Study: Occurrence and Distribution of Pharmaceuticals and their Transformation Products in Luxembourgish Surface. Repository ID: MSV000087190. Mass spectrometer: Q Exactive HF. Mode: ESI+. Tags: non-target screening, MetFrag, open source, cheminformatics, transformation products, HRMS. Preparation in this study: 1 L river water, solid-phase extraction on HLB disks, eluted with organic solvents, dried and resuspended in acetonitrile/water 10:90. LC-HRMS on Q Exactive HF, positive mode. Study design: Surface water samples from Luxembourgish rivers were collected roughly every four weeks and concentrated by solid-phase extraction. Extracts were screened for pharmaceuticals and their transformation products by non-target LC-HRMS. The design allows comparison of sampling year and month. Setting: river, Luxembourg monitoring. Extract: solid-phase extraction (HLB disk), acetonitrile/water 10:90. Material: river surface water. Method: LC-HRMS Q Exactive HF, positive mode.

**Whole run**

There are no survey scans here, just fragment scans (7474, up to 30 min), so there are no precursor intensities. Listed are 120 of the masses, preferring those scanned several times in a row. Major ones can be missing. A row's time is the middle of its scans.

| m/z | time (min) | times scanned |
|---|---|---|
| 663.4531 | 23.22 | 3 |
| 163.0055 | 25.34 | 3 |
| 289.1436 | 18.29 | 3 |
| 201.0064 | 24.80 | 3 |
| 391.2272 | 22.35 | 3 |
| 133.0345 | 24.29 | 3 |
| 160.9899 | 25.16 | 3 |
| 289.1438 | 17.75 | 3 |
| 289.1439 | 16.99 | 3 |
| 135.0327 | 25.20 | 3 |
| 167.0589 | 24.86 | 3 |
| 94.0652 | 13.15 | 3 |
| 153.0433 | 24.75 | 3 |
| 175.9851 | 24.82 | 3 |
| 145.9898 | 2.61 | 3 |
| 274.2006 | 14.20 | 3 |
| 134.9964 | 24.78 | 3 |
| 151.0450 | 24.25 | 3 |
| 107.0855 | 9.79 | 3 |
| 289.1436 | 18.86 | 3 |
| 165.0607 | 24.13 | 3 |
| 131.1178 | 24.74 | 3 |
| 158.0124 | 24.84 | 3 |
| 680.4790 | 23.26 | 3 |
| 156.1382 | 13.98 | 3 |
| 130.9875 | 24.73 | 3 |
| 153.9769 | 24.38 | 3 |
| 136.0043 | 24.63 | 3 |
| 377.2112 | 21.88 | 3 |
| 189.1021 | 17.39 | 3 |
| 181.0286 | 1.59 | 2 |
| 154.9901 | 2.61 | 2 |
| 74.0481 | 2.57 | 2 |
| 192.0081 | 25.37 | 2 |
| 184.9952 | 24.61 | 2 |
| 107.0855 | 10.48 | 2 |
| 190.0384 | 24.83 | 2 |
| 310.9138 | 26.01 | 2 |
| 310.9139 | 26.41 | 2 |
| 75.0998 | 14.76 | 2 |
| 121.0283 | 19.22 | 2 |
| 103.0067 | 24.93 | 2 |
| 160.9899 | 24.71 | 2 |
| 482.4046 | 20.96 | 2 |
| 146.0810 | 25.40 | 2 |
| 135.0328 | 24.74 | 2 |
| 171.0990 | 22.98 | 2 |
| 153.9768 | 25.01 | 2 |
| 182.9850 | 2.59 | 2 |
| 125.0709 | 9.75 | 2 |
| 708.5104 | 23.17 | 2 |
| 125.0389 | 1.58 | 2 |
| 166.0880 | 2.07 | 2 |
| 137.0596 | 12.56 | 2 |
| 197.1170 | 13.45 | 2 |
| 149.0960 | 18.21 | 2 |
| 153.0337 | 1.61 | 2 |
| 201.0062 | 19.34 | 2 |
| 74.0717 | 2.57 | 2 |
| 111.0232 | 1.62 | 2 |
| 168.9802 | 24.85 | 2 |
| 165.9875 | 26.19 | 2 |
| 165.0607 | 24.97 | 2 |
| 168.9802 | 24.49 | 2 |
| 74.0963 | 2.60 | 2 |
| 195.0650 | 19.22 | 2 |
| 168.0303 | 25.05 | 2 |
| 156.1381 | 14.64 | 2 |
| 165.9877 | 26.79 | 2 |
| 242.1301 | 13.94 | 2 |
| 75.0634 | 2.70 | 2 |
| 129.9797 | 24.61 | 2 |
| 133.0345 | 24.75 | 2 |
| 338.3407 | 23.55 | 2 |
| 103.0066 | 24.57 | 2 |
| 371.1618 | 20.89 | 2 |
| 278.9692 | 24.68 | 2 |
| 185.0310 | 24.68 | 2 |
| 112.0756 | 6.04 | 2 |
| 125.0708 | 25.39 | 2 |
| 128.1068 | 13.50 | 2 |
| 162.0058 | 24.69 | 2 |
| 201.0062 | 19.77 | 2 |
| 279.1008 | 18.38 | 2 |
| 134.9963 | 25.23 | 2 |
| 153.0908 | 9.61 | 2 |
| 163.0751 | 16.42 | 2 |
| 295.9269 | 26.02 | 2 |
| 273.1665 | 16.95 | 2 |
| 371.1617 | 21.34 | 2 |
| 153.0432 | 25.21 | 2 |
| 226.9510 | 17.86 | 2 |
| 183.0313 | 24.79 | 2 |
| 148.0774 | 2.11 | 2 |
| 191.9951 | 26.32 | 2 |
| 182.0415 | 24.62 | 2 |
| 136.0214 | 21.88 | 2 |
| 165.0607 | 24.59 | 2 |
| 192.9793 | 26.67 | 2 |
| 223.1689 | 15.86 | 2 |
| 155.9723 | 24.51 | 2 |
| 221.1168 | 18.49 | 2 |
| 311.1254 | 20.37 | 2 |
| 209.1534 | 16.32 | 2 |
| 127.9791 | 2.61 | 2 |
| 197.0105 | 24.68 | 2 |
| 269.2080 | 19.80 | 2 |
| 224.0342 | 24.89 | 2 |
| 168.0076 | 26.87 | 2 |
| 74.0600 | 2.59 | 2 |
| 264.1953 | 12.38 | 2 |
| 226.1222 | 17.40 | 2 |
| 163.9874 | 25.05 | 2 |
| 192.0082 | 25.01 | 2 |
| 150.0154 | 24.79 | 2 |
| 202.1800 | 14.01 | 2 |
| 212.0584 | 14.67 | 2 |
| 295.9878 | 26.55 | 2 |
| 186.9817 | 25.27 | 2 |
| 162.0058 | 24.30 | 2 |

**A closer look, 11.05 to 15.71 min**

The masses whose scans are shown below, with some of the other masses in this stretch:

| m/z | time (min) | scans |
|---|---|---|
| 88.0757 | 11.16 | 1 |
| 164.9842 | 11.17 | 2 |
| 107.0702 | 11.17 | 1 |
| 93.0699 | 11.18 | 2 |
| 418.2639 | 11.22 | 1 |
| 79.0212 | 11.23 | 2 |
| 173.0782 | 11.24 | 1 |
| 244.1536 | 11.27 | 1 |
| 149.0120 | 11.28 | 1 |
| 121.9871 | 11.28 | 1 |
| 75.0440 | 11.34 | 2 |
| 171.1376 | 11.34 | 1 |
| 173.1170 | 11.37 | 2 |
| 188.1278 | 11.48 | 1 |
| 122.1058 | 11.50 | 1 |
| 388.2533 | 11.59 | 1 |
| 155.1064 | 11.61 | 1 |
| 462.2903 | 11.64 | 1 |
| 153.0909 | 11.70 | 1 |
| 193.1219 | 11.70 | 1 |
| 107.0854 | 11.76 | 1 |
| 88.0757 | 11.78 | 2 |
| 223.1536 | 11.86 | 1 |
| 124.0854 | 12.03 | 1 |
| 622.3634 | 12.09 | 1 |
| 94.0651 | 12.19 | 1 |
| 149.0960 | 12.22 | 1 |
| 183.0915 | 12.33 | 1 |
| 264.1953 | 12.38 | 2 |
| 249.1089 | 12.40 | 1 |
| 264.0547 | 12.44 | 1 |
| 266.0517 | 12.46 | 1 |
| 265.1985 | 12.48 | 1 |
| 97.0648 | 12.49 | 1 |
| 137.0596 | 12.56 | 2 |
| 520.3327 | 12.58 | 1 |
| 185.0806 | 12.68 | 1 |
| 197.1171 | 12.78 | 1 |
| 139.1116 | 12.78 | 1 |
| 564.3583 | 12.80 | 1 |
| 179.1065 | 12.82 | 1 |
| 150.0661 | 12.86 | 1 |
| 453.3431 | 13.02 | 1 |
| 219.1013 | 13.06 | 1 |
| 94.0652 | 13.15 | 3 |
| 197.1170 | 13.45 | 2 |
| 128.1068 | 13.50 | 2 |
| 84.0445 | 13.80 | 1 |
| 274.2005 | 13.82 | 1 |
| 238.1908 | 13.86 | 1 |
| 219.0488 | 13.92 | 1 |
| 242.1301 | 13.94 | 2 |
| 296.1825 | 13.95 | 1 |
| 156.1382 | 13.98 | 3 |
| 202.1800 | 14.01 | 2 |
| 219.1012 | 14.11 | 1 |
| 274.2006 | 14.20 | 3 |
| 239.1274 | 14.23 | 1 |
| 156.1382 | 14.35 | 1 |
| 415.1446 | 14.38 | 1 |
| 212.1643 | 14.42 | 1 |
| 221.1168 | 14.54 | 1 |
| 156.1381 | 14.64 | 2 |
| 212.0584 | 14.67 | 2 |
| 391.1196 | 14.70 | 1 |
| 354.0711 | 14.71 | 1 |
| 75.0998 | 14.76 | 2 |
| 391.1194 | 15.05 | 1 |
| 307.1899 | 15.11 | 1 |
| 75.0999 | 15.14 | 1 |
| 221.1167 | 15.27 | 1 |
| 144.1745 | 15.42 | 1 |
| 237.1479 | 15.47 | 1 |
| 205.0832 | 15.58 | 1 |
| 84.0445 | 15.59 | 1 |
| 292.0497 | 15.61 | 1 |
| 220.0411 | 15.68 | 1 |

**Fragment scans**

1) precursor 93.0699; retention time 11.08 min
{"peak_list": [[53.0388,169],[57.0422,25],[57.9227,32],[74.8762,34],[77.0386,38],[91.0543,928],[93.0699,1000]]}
The ion is C7H9+.

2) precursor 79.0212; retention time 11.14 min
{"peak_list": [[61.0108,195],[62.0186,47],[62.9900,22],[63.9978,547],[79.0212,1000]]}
Best structure, with high confidence: Dimethyl sulfoxide, C[S+](C)[O-] (C2H6OS, [M+H]+). (p = 0.90).
Candidates for C2H6OS [M+H]+, with the chance of each: 90% Dimethyl sulfoxide, C[S+](C)[O-] | 10% not listed
Annotated peaks: 79.0212 = precursor | 62.9900 = CH3OS+ (CH4 lost) | 61.0108 = C2H5S+ (H2O lost)

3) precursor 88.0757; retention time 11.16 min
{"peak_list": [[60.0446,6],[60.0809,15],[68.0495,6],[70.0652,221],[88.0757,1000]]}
The ion is C4H10NO+. (p = 0.92).
Candidates, with the chance of each: 28% Diethanolamine, OCCNCCO as [M+H-H2O]+ | 5% 1,2-dimethylaziridin-2-ol, CN1CC1(C)O as [M+H]+ | 4% 2-(1-Aziridinyl)ethanol, OCCN1CC1 as [M+H]+ | 63% not listed
Annotated peaks: 88.0757 = precursor | 70.0652 = C4H8N+ (H2O lost) | 60.0809 = C3H10N+ (CO lost)

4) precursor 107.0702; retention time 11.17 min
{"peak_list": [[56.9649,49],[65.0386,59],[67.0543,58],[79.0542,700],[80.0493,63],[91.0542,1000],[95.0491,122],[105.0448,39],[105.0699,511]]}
The ion is C4H11O3+. This scan alone may not settle the call.

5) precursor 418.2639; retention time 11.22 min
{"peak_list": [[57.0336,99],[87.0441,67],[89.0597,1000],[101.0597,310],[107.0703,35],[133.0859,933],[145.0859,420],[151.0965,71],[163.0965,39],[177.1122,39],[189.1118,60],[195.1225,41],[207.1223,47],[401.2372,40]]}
C17H40NO10+; most likely C17H36O10 as [M+NH4]+. No structure assigned. (p = 0.99).
Candidates for C17H36O10 [M+NH4]+, with the chance of each: 8% OCCOCCOCCOCCOCCOCC(O)COCCOCCO (in silico) | 7% OCCOCCOCCOCCOCC(O)COCCOCCOCCO (in silico) | 85% not listed
Annotated peaks: 207.1223 = C9H19O5+ | 195.1225 = C8H19O5+ | 189.1118 = C9H17O4+ | 151.0965 = C6H15O4+ | 145.0859 = C7H13O3+ | 133.0859 = C6H13O3+ | 101.0597 = C5H9O2+ | 89.0597 = C4H9O2+ | 87.0441 = C4H7O2+ | 57.0336 = C3H5O+

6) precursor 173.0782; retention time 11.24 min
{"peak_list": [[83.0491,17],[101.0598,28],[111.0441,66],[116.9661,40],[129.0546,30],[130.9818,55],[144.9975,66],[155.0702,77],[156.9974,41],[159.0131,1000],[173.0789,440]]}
Tentative composition C6H14NaO4+. This ion alone may not settle the call. Much of the strong signal is not assigned to this ion.

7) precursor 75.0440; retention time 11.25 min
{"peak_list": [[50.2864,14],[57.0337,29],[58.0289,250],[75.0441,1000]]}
C3H7O2+; most likely C3H6O2 as [M+H]+. No structure assigned.

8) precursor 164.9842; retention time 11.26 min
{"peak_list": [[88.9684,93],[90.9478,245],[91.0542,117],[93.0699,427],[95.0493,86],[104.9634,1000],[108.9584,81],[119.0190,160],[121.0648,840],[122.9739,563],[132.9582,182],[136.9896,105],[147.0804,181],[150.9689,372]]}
Reads as iron adduct ion (FeC3H9O4+). (p = 0.97)

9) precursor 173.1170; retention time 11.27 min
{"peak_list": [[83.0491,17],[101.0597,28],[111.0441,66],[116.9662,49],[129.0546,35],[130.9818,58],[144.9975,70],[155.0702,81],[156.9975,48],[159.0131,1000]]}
Tentative composition C9H17O3+. This spectrum alone may not be enough to confirm it. Much of the strong signal is not assigned to this ion.

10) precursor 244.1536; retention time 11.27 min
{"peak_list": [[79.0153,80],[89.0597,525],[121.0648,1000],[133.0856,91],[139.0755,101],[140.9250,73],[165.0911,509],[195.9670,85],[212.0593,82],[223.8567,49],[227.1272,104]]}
Tentatively 2-[2-(2-phenoxyethoxy)ethoxy]ethanol, OCCOCCOCCOc1ccccc1 (C12H18O4, [M+NH4]+). (p = 0.63).
Candidates for C12H18O4 [M+NH4]+, with the chance of each: 63% 2-[2-(2-phenoxyethoxy)ethoxy]ethanol, OCCOCCOCCOc1ccccc1 | 37% not listed
Annotated peaks: 227.1272 = C12H19O4+ (NH3 lost) | 165.0911 = C10H13O2+ | 139.0755 = C8H11O2+ | 133.0856 = C6H13O3+ | 121.0648 = C8H9O+ | 89.0597 = C4H9O2+

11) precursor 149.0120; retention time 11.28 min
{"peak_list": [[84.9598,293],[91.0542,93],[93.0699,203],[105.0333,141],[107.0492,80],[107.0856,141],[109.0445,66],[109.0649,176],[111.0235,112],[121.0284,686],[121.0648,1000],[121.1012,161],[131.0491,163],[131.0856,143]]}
No annotation.

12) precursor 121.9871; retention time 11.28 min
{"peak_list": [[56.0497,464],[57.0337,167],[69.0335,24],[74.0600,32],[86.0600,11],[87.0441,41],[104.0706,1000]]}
Unassigned.

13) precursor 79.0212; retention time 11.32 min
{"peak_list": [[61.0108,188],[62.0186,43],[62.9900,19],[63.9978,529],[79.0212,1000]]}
Best structure, with high confidence: Dimethyl sulfoxide, C[S+](C)[O-] (C2H6OS, [M+H]+). (p = 0.90).
Candidates for C2H6OS [M+H]+, with the chance of each: 90% Dimethyl sulfoxide, C[S+](C)[O-] | 10% not listed
Annotated peaks: 79.0212 = precursor | 61.0108 = C2H5S+ (H2O lost)

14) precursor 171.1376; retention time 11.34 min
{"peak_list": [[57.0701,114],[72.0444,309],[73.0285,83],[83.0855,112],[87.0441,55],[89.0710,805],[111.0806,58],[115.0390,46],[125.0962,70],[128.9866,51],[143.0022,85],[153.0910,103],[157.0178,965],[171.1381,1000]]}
C10H19O2+; most likely C10H18O2 as [M+H]+. No structure assigned.

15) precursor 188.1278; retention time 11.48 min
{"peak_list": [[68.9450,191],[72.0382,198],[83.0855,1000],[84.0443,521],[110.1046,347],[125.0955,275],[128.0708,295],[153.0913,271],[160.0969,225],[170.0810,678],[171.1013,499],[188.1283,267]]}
The ion is C9H18NO3+. (p = 0.98).
Annotated peaks: 188.1283 = precursor | 171.1013 = C9H15O3+ (NH3 lost) | 160.0969 = C7H14NO3+ (C2H4 lost) | 153.0913 = C9H13O2+ (H2O + NH3 lost) | 128.0708 = C6H10NO2+ (C3H8O lost) | 125.0955 = C8H13O+ (CH5NO2 lost) | 84.0443 = C4H6NO+ | 83.0855 = C6H11+

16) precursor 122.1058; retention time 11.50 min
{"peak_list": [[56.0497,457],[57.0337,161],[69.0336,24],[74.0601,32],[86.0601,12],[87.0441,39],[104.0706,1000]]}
Unassigned.

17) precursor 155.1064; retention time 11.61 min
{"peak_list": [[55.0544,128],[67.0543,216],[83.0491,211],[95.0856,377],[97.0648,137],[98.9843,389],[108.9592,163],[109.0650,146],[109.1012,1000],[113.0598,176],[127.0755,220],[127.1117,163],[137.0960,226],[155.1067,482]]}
C9H15O2+; most likely C9H14O2 as [M+H]+. No structure assigned. (p = 0.91).
Annotated peaks: 155.1067 = precursor | 137.0960 = C9H13O+ (H2O lost) | 127.1117 = C8H15O+ (CO lost) | 127.0755 = C7H11O2+ (C2H4 lost) | 113.0598 = C6H9O2+ (C3H6 lost) | 109.1012 = C8H13+ (CH2O2 lost) | 109.0650 = C7H9O+ (C2H6O lost) | 97.0648 = C6H9O+ (C3H6O lost) | 95.0856 = C7H11+ (C2H4O2 lost) | 83.0491 = C5H7O+ (C4H8O lost) | 67.0543 = C5H7+ (C4H8O2 lost) | 55.0544 = C4H7+

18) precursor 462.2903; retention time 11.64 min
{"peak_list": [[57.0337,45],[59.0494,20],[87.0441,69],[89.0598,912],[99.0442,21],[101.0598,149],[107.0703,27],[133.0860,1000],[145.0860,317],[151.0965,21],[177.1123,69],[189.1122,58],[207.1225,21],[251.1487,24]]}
C19H44NO11+; most likely C19H40O11 as [M+NH4]+. No structure assigned. (p = 0.99).
Candidates for C19H40O11 [M+NH4]+, with the chance of each: 6% OCCOCCOCCOCCOCC(O)COCCOCCOCCOCCO (in silico) | 5% OCCOCCOCCOCCOCCOCC(O)COCCOCCOCCO (in silico) | 89% not listed
Annotated peaks: 189.1122 = C9H17O4+ | 177.1123 = C8H17O4+ | 145.0860 = C7H13O3+ | 133.0860 = C6H13O3+ | 101.0598 = C5H9O2+ | 89.0598 = C4H9O2+ | 87.0441 = C4H7O2+ | 57.0337 = C3H5O+

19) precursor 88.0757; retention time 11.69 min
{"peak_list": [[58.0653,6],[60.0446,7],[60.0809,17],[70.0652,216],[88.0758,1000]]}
C4H10NO+; most likely C4H9NO as [M+H]+. No structure assigned. (p = 0.92).
Candidates for C4H9NO [M+H]+, with the chance of each: 15% 3-ethylaziridin-2-ol, CCC1NC1O | 11% 3-amino-2-methylprop-2-en-1-ol, CC(=CN)CO | 10% (1-methylaziridin-2-yl)methanol, CN1CC1CO | 5% 2-(1-Aziridinyl)ethanol, OCCN1CC1 | 59% not listed
Annotated peaks: 88.0758 = precursor | 70.0652 = C4H8N+ (H2O lost) | 60.0809 = C3H10N+ (CO lost)

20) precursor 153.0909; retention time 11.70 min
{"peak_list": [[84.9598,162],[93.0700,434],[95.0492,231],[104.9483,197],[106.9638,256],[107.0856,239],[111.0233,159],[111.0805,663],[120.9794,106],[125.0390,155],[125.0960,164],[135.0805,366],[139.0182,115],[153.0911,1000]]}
The ion is C9H13O2+. (p = 0.96).
Annotated peaks: 153.0911 = precursor | 135.0805 = C9H11O+ (H2O lost) | 125.0960 = C8H13O+ (CO lost) | 111.0805 = C7H11O+ (C2H2O lost) | 107.0856 = C8H11+ (CH2O2 lost) | 95.0492 = C6H7O+ (C3H6O lost) | 93.0700 = C7H9+ (C2H4O2 lost)

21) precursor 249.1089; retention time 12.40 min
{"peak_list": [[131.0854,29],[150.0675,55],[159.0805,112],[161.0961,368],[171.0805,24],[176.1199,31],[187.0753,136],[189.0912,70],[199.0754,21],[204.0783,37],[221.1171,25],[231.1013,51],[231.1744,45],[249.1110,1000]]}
C12H18NaO4+; most likely C12H18O4 as [M+Na]+. No structure assigned. This ion alone may not settle the call. (p = 0.78).
Annotated peaks: 249.1110 = precursor | 189.0912 = C12H13O2+ | 171.0805 = C12H11O+ | 161.0961 = C11H13O+ | 159.0805 = C11H11O+ | 150.0675 = C9H10O2+• | 131.0854 = C10H11+

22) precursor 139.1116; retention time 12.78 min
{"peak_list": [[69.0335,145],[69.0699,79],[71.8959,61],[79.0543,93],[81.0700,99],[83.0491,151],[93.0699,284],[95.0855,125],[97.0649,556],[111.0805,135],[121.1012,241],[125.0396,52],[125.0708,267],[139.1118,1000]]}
Tentatively Isophorone, CC1=CC(=O)CC(C)(C)C1 (C9H14O, [M+H]+). (p = 0.52).
Candidates for C9H14O [M+H]+, with the chance of each: 52% Isophorone, CC1=CC(=O)CC(C)(C)C1 | 48% not listed
Annotated peaks: 139.1118 = precursor | 121.1012 = C9H13+ (H2O lost) | 111.0805 = C7H11O+ (C2H4 lost) | 97.0649 = C6H9O+ (C3H6 lost) | 95.0855 = C7H11+ (C2H4O lost) | 93.0699 = C7H9+ (C2H6O lost) | 83.0491 = C5H7O+ (C4H8 lost) | 81.0700 = C6H9+ (C3H6O lost) | 79.0543 = C6H7+ (C3H8O lost) | 69.0699 = C5H9+ (C4H6O lost) | 69.0335 = C4H5O+ (C5H10 lost)

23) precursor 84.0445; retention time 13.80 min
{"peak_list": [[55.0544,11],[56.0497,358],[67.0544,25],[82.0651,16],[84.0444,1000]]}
C4H6NO+; most likely C4H5NO as [M+H]+. No structure assigned. (p = 0.80).
Annotated peaks: 84.0444 = precursor | 56.0497 = C3H6N+ (CO lost)

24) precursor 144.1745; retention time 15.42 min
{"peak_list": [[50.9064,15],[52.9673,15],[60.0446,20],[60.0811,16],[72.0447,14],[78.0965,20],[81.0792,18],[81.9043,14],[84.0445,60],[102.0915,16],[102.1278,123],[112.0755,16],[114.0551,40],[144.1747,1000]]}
C9H22N+; most likely C9H21N as [M+H]+. No structure assigned.

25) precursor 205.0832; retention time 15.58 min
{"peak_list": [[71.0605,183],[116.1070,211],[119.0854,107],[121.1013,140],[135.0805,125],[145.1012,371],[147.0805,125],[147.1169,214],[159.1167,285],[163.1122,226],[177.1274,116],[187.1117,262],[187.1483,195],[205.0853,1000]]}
The ion is C10H14NaO3+. This ion alone may not settle the call.

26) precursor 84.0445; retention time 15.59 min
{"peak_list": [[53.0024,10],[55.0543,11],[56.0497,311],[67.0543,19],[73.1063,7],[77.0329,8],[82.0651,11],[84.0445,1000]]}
C4H6NO+; most likely C4H5NO as [M+H]+. No structure assigned. (p = 0.80).
Annotated peaks: 84.0445 = precursor | 56.0497 = C3H6N+ (CO lost)

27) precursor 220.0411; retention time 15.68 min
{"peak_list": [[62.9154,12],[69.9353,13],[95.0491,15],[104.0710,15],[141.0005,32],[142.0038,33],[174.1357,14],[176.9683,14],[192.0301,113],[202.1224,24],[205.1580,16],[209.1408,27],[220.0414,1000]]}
Tentative composition C6H12FNNaO3S+. This ion alone may not settle the call.

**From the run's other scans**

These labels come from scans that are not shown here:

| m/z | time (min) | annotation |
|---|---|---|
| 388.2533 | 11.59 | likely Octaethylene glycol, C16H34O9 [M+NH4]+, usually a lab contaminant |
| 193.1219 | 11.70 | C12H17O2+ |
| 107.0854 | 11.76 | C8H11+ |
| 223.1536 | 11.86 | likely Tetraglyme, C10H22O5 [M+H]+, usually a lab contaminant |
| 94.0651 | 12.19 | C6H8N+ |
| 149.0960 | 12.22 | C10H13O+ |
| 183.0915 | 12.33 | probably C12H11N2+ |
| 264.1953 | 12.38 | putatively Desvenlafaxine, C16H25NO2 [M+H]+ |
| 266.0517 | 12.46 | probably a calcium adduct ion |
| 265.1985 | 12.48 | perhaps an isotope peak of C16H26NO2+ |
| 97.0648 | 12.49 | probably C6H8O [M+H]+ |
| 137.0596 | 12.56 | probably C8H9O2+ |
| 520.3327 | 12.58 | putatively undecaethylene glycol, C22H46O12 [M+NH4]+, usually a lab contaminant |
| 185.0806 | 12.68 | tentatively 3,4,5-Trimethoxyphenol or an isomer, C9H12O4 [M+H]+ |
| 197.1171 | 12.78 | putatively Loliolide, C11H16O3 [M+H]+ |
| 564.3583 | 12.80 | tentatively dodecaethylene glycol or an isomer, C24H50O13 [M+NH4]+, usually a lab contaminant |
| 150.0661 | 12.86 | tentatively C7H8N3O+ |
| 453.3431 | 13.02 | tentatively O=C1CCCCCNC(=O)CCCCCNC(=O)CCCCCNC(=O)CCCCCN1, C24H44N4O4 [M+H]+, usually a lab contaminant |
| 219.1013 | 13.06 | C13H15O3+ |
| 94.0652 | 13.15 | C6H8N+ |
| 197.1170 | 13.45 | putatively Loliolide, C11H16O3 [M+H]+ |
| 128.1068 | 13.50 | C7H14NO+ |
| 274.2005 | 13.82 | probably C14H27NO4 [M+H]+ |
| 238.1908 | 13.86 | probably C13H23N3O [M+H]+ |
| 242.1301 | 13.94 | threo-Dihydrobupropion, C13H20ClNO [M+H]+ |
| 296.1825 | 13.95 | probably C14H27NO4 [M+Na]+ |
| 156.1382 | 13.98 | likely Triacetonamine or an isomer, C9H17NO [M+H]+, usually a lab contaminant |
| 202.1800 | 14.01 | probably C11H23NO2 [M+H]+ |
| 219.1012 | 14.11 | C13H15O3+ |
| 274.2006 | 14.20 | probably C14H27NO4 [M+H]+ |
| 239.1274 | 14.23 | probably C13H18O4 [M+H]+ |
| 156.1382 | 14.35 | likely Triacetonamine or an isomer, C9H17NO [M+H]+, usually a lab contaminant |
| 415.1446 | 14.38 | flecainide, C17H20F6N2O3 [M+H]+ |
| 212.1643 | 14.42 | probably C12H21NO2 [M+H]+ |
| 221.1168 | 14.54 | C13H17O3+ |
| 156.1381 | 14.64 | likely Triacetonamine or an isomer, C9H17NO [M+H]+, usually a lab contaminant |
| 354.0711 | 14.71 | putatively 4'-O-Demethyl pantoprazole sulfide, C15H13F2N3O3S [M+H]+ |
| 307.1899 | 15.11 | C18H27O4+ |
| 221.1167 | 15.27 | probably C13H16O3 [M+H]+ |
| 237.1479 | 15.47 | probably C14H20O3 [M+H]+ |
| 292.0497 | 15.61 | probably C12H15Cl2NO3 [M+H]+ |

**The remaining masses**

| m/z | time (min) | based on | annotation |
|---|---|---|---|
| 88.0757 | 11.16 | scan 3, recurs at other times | C4H10NO+ (perhaps background, or a peak's tail) |
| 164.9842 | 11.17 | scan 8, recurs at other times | probably an iron adduct ion (perhaps background, or a peak's tail) |
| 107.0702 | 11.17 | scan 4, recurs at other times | probably C4H11O3+ (perhaps background, or a peak's tail) |
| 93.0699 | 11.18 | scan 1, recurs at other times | probably C7H9+ (perhaps background, or a peak's tail) |
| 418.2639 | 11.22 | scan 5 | probably C17H36O10 [M+NH4]+ |
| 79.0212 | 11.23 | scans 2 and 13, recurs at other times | Dimethyl sulfoxide, C2H6OS [M+H]+, usually a lab contaminant (perhaps background, or a peak's tail) |
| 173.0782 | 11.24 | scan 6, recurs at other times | tentatively C6H14NaO4+ (the spectrum may be mixed) (perhaps background, or a peak's tail) |
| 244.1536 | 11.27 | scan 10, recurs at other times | tentatively 2-[2-(2-phenoxyethoxy)ethoxy]ethanol, C12H18O4 [M+NH4]+, usually a lab contaminant (perhaps background, or a peak's tail) |
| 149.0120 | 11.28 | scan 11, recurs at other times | not assigned (perhaps background, or a peak's tail) |
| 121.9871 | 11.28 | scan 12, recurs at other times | not assigned (perhaps background, or a peak's tail) |
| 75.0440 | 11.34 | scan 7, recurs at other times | probably C3H6O2 [M+H]+ (perhaps background, or a peak's tail) |
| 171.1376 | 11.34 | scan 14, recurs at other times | probably C10H18O2 [M+H]+ (perhaps background, or a peak's tail) |
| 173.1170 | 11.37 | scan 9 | tentatively C9H17O3+ (the spectrum may be mixed) |
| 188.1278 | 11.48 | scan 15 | C9H18NO3+ |
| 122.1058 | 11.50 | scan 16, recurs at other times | not assigned (perhaps background, or a peak's tail) |
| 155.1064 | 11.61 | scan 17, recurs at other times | probably C9H14O2 [M+H]+ (perhaps background, or a peak's tail) |
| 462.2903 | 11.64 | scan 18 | probably C19H40O11 [M+NH4]+ |
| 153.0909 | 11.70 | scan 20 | C9H13O2+ |
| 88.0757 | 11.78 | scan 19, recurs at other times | probably C4H9NO [M+H]+ (perhaps background, or a peak's tail) |
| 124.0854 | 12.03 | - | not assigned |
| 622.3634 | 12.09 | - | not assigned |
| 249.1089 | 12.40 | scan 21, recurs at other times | probably C12H18O4 [M+Na]+ (perhaps background, or a peak's tail) |
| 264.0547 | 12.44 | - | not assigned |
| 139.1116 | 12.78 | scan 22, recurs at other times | tentatively Isophorone, C9H14O [M+H]+ (perhaps background, or a peak's tail) |
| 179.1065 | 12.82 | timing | probably [M+H-H2O]+ of the molecule that gives 197.1171 (putatively Loliolide) |
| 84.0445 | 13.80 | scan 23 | probably C4H5NO [M+H]+ |
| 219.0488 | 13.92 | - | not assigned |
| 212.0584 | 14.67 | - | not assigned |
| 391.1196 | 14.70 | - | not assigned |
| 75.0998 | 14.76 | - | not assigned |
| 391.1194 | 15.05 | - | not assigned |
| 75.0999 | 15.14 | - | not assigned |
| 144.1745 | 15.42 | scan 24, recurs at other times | probably C9H21N [M+H]+ (perhaps background, or a peak's tail) |
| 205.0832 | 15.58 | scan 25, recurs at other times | probably C10H14NaO3+ (perhaps background, or a peak's tail) |
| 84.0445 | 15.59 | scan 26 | probably C4H5NO [M+H]+ |
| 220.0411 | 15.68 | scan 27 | tentatively C6H12FNNaO3S+ |

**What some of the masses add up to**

- At 12.78 min, 2 masses probably come from one molecule, putatively Loliolide (C11H16O3): 197.1171 [M+H]+ and 179.1065 [M+H-H2O]+.